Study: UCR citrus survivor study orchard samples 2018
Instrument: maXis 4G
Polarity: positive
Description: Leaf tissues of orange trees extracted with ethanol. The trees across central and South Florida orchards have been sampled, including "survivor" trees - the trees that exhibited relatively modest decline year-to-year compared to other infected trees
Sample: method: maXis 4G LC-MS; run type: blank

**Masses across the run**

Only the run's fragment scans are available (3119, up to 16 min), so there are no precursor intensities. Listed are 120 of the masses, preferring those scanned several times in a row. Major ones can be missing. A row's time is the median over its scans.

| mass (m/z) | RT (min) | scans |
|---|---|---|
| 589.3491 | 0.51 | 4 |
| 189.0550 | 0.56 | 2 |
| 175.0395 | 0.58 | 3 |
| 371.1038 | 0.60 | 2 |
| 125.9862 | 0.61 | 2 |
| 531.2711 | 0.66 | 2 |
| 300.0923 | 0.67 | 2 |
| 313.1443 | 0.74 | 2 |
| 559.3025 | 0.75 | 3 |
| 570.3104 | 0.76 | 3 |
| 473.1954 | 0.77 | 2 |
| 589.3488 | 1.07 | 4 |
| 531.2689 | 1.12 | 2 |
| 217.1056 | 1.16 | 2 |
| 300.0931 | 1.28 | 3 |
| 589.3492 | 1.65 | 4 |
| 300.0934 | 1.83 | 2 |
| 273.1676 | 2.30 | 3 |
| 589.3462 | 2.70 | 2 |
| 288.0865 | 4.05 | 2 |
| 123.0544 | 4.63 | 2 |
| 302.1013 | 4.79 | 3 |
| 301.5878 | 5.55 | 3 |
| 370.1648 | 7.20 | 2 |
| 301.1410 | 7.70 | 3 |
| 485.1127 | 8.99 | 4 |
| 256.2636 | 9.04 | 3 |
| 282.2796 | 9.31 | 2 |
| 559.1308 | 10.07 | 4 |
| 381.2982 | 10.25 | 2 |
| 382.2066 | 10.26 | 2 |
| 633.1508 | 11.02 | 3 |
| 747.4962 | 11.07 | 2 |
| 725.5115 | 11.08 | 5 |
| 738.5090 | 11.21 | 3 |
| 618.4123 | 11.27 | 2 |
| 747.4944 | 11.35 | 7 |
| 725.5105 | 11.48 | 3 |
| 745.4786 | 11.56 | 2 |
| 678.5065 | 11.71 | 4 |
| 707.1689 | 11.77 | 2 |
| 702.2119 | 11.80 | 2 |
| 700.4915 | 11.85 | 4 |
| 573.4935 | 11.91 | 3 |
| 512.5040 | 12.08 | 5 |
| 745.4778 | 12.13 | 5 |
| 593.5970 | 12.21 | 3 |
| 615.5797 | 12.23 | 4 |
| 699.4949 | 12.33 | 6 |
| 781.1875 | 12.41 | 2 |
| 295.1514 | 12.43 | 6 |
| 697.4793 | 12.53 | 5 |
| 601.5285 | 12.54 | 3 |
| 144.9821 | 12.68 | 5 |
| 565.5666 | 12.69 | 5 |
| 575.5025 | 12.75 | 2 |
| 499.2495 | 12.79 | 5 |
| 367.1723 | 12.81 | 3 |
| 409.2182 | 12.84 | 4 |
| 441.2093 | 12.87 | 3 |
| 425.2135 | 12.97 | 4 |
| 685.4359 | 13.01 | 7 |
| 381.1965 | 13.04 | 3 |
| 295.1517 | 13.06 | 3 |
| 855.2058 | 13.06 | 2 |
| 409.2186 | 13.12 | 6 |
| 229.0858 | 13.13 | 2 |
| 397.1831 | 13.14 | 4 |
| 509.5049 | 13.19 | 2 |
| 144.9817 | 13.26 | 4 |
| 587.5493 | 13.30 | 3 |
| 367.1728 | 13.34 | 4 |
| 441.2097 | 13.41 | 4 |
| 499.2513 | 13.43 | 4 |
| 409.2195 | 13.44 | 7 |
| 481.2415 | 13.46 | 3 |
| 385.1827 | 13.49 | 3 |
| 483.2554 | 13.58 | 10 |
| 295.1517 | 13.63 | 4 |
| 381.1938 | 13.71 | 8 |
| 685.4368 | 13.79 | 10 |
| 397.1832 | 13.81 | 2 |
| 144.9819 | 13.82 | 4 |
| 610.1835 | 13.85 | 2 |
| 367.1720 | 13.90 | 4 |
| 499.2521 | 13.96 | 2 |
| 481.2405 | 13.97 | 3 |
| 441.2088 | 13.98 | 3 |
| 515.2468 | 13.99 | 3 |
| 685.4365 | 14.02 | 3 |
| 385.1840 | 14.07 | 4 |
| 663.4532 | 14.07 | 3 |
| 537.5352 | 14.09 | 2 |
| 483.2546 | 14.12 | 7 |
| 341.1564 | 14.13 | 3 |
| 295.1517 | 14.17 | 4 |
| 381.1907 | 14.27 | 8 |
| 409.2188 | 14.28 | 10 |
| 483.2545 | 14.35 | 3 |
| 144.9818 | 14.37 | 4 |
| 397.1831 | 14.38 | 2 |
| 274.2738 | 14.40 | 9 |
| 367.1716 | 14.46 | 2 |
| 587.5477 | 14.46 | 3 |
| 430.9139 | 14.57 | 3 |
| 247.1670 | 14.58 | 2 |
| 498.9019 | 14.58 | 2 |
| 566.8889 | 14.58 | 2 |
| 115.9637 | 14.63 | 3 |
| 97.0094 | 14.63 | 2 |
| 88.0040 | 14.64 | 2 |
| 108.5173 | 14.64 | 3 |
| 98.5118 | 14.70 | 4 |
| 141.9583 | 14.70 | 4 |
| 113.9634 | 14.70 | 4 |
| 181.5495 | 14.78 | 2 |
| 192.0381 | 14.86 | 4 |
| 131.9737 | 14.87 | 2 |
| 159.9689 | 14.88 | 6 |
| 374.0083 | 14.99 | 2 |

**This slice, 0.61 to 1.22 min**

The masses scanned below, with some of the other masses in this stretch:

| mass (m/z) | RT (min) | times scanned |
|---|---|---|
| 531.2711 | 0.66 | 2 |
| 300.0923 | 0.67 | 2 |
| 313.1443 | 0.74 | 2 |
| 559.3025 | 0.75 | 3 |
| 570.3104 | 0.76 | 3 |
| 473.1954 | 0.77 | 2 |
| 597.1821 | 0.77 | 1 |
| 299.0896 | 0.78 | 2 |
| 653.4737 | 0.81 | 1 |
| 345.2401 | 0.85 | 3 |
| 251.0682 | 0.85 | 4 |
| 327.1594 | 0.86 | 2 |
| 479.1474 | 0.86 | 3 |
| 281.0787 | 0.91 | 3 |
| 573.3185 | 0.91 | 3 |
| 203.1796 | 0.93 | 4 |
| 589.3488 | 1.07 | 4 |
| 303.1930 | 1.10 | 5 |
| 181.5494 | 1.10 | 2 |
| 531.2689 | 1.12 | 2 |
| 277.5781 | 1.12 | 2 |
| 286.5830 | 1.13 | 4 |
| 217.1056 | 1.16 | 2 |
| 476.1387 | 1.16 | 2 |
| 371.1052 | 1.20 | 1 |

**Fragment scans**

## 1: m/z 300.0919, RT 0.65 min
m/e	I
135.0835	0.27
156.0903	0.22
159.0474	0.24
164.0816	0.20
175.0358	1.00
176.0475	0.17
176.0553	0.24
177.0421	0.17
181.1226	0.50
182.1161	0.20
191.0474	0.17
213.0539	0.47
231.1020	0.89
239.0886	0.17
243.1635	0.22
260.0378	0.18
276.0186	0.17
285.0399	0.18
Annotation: Unassigned.

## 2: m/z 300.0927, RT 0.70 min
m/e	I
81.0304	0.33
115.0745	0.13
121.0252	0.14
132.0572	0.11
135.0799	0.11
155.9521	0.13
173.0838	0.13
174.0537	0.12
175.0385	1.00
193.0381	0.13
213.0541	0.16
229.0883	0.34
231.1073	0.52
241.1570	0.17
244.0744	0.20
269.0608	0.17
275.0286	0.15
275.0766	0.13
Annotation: Ion formula probably C15H16NaO5+. The selected precursor is its M+1 isotope peak.

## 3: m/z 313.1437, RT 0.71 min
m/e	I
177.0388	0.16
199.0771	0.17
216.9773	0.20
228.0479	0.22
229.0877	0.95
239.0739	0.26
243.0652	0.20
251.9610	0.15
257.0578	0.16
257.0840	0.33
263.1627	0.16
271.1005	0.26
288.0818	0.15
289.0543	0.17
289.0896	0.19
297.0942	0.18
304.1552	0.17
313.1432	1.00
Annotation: Ion formula probably C19H21O4+. This scan alone may not settle the call. Much of the strong signal is not assigned to this ion.

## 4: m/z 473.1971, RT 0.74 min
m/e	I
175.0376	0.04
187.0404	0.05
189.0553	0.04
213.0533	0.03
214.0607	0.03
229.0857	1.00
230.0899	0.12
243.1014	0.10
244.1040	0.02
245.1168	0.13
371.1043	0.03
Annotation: Ion formula probably C29H29O6+. Confidence 0.55.
Fragment ions:
- 189.0553 = C11H9O3+
- 229.0857 = C14H13O3+
- 243.1014 = C15H15O3+
- 245.1168 = C15H17O3+

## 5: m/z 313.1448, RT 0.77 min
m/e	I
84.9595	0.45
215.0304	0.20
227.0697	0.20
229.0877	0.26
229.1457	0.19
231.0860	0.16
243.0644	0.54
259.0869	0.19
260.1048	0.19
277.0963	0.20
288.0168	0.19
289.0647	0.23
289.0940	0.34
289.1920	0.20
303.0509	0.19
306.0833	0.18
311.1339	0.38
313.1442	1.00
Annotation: Ion formula probably C19H21O4+. This scan alone may not settle the call. Much of the strong signal is not assigned to this ion.

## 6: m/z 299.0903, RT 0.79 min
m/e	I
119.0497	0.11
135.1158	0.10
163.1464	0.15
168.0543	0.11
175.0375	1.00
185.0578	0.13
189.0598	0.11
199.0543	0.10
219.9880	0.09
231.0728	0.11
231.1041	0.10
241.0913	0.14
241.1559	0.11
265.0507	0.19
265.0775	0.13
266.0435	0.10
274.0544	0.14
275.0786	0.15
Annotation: Ion formula probably C15H16NaO5+. This scan alone may not settle the call.

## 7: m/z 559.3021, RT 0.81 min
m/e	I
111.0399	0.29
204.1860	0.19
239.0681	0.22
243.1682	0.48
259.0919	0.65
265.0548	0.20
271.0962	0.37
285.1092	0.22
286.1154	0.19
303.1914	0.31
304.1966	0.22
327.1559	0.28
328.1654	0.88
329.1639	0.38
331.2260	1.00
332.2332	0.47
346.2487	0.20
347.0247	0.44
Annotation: No annotation.

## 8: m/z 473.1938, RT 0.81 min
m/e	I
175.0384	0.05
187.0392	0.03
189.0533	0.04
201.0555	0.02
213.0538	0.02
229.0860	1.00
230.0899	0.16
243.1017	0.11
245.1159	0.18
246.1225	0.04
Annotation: Ion formula probably C29H29O6+. Confidence 0.55.
Fragment ions:
- 175.0384 = C10H7O3+
- 229.0860 = C14H13O3+
- 243.1017 = C15H15O3+
- 245.1159 = C15H17O3+

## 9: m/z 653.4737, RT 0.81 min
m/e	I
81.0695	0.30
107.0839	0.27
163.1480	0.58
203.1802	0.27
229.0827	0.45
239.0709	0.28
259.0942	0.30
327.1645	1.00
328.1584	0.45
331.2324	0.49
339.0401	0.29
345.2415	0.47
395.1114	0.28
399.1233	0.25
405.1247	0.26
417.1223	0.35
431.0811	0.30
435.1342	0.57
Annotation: Fragments with one fitting formula: 163.1480 C12H19+, 81.0695 C6H9+.

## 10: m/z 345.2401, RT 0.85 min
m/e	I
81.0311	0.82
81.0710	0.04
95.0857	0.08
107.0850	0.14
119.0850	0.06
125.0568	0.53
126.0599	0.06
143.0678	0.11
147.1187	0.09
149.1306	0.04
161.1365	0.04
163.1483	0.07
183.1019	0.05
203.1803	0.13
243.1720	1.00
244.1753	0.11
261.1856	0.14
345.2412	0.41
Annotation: C20H34NaO3+; most likely C20H34O3 as [M+Na]+. No structure assigned. Confidence 0.84.
Fragment ions:
- 81.0311 = C3H6NaO+
- 95.0857 = C7H11+
- 107.0850 = C8H11+
- 119.0850 = C9H11+
- 125.0568 = C5H10NaO2+
- 143.0678 = C5H12NaO3+
- 163.1483 = C12H19+
- 183.1019 = C10H15O3+
- 203.1803 = C15H23+
- 243.1720 = C15H24NaO+
- 261.1856 = C17H25O2+
- 345.2412 = C20H34NaO3+ (precursor)
Structure candidates for C20H34O3 [M+Na]+, most likely first:
- 11% CC(C)CC(=O)OC1CC2(C)OC(C)(C)C1CC1C(C)CCC12
- 5% CC1=CCC2(C)CCC(O)(C(C)C)C2C(OC(=O)CC(C)C)C1
- 4% CCC(C)C(=O)OC(C)(C)C12CC3CC(C1)C(C(C)(C)O)(C3)C2
- 80% not listed

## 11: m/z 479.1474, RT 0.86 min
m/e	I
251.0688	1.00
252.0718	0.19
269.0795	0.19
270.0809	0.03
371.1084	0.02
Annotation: Ion formula C28H24NaO6+; adduct and structure open. Confidence 0.99. Likely class: Coumarins and derivatives.

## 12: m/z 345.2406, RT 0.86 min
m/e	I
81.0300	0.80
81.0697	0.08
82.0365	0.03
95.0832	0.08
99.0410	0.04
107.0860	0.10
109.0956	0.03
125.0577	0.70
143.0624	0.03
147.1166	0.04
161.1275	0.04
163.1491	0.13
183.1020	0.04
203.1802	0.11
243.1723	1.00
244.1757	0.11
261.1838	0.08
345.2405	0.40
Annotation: C20H34NaO3+; most likely C20H34O3 as [M+Na]+. No structure assigned. Confidence 0.85.
Fragment ions:
- 81.0300 = C3H6NaO+
- 81.0697 = C6H9+
- 107.0860 = C8H11+
- 125.0577 = C5H10NaO2+
- 183.1020 = C10H15O3+
- 203.1802 = C15H23+
- 243.1723 = C15H24NaO+
- 261.1838 = C17H25O2+
- 345.2405 = C20H34NaO3+ (precursor)
Structure candidates for C20H34O3 [M+Na]+, most likely first:
- 11% CC(C)CC(=O)OC1CC2(C)OC(C)(C)C1CC1C(C)CCC12
- 5% CC1=CCC2(C)CCC(O)(C(C)C)C2C(OC(=O)CC(C)C)C1
- 4% CCC(C)C(=O)OC(C)(C)C12CC3CC(C1)C(C(C)(C)O)(C3)C2
- 80% not listed

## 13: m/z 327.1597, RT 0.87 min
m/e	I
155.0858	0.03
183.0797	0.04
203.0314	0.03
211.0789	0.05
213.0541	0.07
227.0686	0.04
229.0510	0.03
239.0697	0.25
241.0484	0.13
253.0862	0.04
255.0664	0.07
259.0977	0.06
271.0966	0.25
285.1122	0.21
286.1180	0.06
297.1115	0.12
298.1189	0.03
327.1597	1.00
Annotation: C20H23O4+; most likely C20H22O4 as [M+H]+. No structure assigned. Confidence 0.99.
Fragment ions:
- 155.0858 = C12H11+
- 183.0797 = C13H11O+
- 213.0541 = C13H9O3+
- 239.0697 = C15H11O3+ loss of C5H12O
- 241.0484 = C14H9O4+ loss of C6H14
- 253.0862 = C16H13O3+ loss of C4H10O
- 255.0664 = C15H11O4+ loss of C5H12
- 259.0977 = C15H15O4+ loss of C5H8
- 271.0966 = C16H15O4+ loss of C4H8
- 285.1122 = C17H17O4+ loss of C3H6
- 297.1115 = C18H17O4+ loss of C2H6
- 298.1189 = C18H18O4+•
- 327.1597 = C20H23O4+ (precursor)
Structure candidates for C20H22O4 [M+H]+, most likely first:
- 29% Dentatin, C=CC(C)(C)c1c2c(c(OC)c3ccc(=O)oc13)C=CC(C)(C)O2
- 17% C=CC(C)(C)c1c(OC)c2c(c3ccc(=O)oc13)OC(C)(C)C=C2
- 54% not listed

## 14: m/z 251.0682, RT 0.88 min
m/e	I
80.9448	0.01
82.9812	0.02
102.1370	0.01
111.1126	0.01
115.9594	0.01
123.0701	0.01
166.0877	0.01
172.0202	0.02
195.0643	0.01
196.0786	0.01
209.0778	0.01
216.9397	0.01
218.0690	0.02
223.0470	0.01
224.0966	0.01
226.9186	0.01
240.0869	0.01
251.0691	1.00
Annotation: Ion formula probably C14H12NaO3+. Possibly formed in the source.

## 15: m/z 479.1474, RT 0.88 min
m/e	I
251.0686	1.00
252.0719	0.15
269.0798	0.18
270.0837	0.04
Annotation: Ion formula C28H24NaO6+; adduct and structure open. Confidence 0.99. Likely class: Coumarins and derivatives.
Fragment ions:
- 251.0686 = C14H12NaO3+
- 269.0798 = C16H13O4+

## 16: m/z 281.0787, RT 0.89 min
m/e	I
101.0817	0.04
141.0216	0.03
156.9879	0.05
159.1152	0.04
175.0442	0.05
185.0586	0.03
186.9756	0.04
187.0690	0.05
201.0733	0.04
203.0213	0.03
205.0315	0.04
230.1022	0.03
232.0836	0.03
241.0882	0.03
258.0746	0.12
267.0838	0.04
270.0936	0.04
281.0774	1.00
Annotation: Ion formula probably C15H14NaO4+. This scan alone may not settle the call.

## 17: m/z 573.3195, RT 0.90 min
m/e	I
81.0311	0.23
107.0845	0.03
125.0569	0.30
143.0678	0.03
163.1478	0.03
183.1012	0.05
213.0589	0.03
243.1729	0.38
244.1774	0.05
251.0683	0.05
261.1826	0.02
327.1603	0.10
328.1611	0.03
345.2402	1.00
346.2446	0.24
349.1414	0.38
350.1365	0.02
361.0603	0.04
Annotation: Ion formula probably C34H46NaO6+. Confidence 0.57.
Fragment ions:
- 81.0311 = C3H6NaO+
- 125.0569 = C5H10NaO2+
- 183.1012 = C10H15O3+
- 251.0683 = C14H12NaO3+
- 327.1603 = C20H23O4+
- 345.2402 = C20H34NaO3+

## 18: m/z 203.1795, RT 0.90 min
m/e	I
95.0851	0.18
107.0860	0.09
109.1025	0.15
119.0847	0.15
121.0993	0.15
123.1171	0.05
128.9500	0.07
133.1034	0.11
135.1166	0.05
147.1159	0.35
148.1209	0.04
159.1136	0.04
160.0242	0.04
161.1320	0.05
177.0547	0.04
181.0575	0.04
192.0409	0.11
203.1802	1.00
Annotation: Ion formula C15H23+; adduct and structure open. Confidence 1.00.
Fragment ions:
- 95.0851 = C7H11+
- 107.0860 = C8H11+ loss of C7H12
- 119.0847 = C9H11+ loss of C6H12
- 123.1171 = C9H15+ loss of C6H8
- 135.1166 = C10H15+ loss of C5H8
- 147.1159 = C11H15+ loss of C4H8
- 161.1320 = C12H17+ loss of C3H6
- 203.1802 = C15H23+ (precursor)

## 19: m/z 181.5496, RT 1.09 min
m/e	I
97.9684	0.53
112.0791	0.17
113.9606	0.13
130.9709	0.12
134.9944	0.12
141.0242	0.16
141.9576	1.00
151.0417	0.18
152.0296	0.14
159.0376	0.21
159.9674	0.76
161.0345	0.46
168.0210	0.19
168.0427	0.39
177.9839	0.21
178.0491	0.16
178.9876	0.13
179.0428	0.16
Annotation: Likely inorganic or metal-containing ion. This scan alone may not settle the call. Confidence 0.78.

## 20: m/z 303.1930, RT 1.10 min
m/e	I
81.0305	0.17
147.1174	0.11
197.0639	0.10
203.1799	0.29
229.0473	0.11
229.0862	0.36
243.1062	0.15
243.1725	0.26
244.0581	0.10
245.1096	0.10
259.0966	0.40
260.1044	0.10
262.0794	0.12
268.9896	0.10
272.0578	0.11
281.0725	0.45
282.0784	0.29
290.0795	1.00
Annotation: Precursor loses C2H4O2 to 243.1725. Fragments with one fitting formula: 147.1174 C11H15+.

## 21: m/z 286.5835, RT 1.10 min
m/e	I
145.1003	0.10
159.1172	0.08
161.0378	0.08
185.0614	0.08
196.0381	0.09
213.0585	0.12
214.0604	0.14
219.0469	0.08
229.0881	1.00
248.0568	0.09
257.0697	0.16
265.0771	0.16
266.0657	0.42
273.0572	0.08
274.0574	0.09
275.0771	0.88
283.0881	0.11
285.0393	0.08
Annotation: Unassigned.

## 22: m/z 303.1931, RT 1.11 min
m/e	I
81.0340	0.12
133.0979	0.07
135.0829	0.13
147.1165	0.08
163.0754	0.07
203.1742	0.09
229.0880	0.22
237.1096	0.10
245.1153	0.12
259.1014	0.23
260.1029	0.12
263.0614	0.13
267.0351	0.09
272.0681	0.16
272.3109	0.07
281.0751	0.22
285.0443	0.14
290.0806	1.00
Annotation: Fragments with one fitting formula: 147.1165 C11H15+, 81.0340 C5H5O+.

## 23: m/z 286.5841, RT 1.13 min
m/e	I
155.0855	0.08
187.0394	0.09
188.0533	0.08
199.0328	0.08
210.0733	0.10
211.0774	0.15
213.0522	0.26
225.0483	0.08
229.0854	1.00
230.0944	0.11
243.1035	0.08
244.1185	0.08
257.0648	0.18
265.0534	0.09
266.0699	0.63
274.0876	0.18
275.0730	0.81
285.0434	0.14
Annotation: Unassigned.

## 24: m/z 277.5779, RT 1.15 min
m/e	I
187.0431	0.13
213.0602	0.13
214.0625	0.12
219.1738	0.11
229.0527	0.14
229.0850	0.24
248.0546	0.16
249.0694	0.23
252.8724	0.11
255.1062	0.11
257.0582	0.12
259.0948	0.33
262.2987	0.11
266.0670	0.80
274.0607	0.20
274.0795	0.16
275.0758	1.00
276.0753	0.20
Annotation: Not annotated.

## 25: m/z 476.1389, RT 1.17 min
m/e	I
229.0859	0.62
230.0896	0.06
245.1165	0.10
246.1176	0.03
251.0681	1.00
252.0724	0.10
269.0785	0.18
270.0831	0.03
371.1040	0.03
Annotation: Not annotated.

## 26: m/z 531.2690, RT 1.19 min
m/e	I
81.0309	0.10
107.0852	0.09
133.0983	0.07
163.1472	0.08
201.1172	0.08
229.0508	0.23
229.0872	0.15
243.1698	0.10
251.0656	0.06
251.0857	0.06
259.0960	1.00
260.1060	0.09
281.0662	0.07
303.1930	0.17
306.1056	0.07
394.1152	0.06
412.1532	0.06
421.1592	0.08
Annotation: Fragments with one fitting formula: 163.1472 C12H19+, 107.0852 C8H11+.

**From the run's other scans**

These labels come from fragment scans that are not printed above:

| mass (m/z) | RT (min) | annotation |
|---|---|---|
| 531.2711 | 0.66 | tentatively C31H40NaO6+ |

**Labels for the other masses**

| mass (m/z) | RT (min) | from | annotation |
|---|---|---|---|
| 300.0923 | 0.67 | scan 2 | perhaps an isotope peak of C15H16NaO5+ |
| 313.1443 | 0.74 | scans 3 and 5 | tentatively C19H21O4+ (the spectrum may be mixed) |
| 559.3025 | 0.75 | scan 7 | not assigned |
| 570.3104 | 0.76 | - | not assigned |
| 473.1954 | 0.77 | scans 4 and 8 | tentatively C29H29O6+ |
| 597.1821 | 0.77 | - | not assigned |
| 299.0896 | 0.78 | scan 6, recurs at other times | tentatively C15H16NaO5+ (perhaps background, or a peak's tail) |
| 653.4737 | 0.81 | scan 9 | not assigned |
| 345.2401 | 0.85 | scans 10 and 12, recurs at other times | probably C20H34O3 [M+Na]+ (perhaps background, or a peak's tail) |
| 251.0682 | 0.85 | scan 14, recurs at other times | tentatively C14H12NaO3+ (perhaps background, or a peak's tail) |
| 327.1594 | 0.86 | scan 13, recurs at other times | probably C20H22O4 [M+H]+ (perhaps background, or a peak's tail) |
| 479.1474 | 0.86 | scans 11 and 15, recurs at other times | C28H24NaO6+ (perhaps background, or a peak's tail) |
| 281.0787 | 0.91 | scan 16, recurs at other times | tentatively C15H14NaO4+ (perhaps background, or a peak's tail) |
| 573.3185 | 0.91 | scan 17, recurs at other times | tentatively C34H46NaO6+ (perhaps background, or a peak's tail) |
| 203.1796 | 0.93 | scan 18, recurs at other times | C15H23+ (perhaps background, or a peak's tail) |
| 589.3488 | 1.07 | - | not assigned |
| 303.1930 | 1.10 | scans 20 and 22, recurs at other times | not assigned (perhaps background, or a peak's tail) |
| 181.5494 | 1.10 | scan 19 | probably an inorganic or metal-containing ion |
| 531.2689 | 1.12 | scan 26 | not assigned |
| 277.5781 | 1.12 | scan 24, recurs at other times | not assigned (perhaps background, or a peak's tail) |
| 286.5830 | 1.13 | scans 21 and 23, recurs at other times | not assigned (perhaps background, or a peak's tail) |
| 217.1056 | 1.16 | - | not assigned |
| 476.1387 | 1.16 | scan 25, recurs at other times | not assigned (perhaps background, or a peak's tail) |
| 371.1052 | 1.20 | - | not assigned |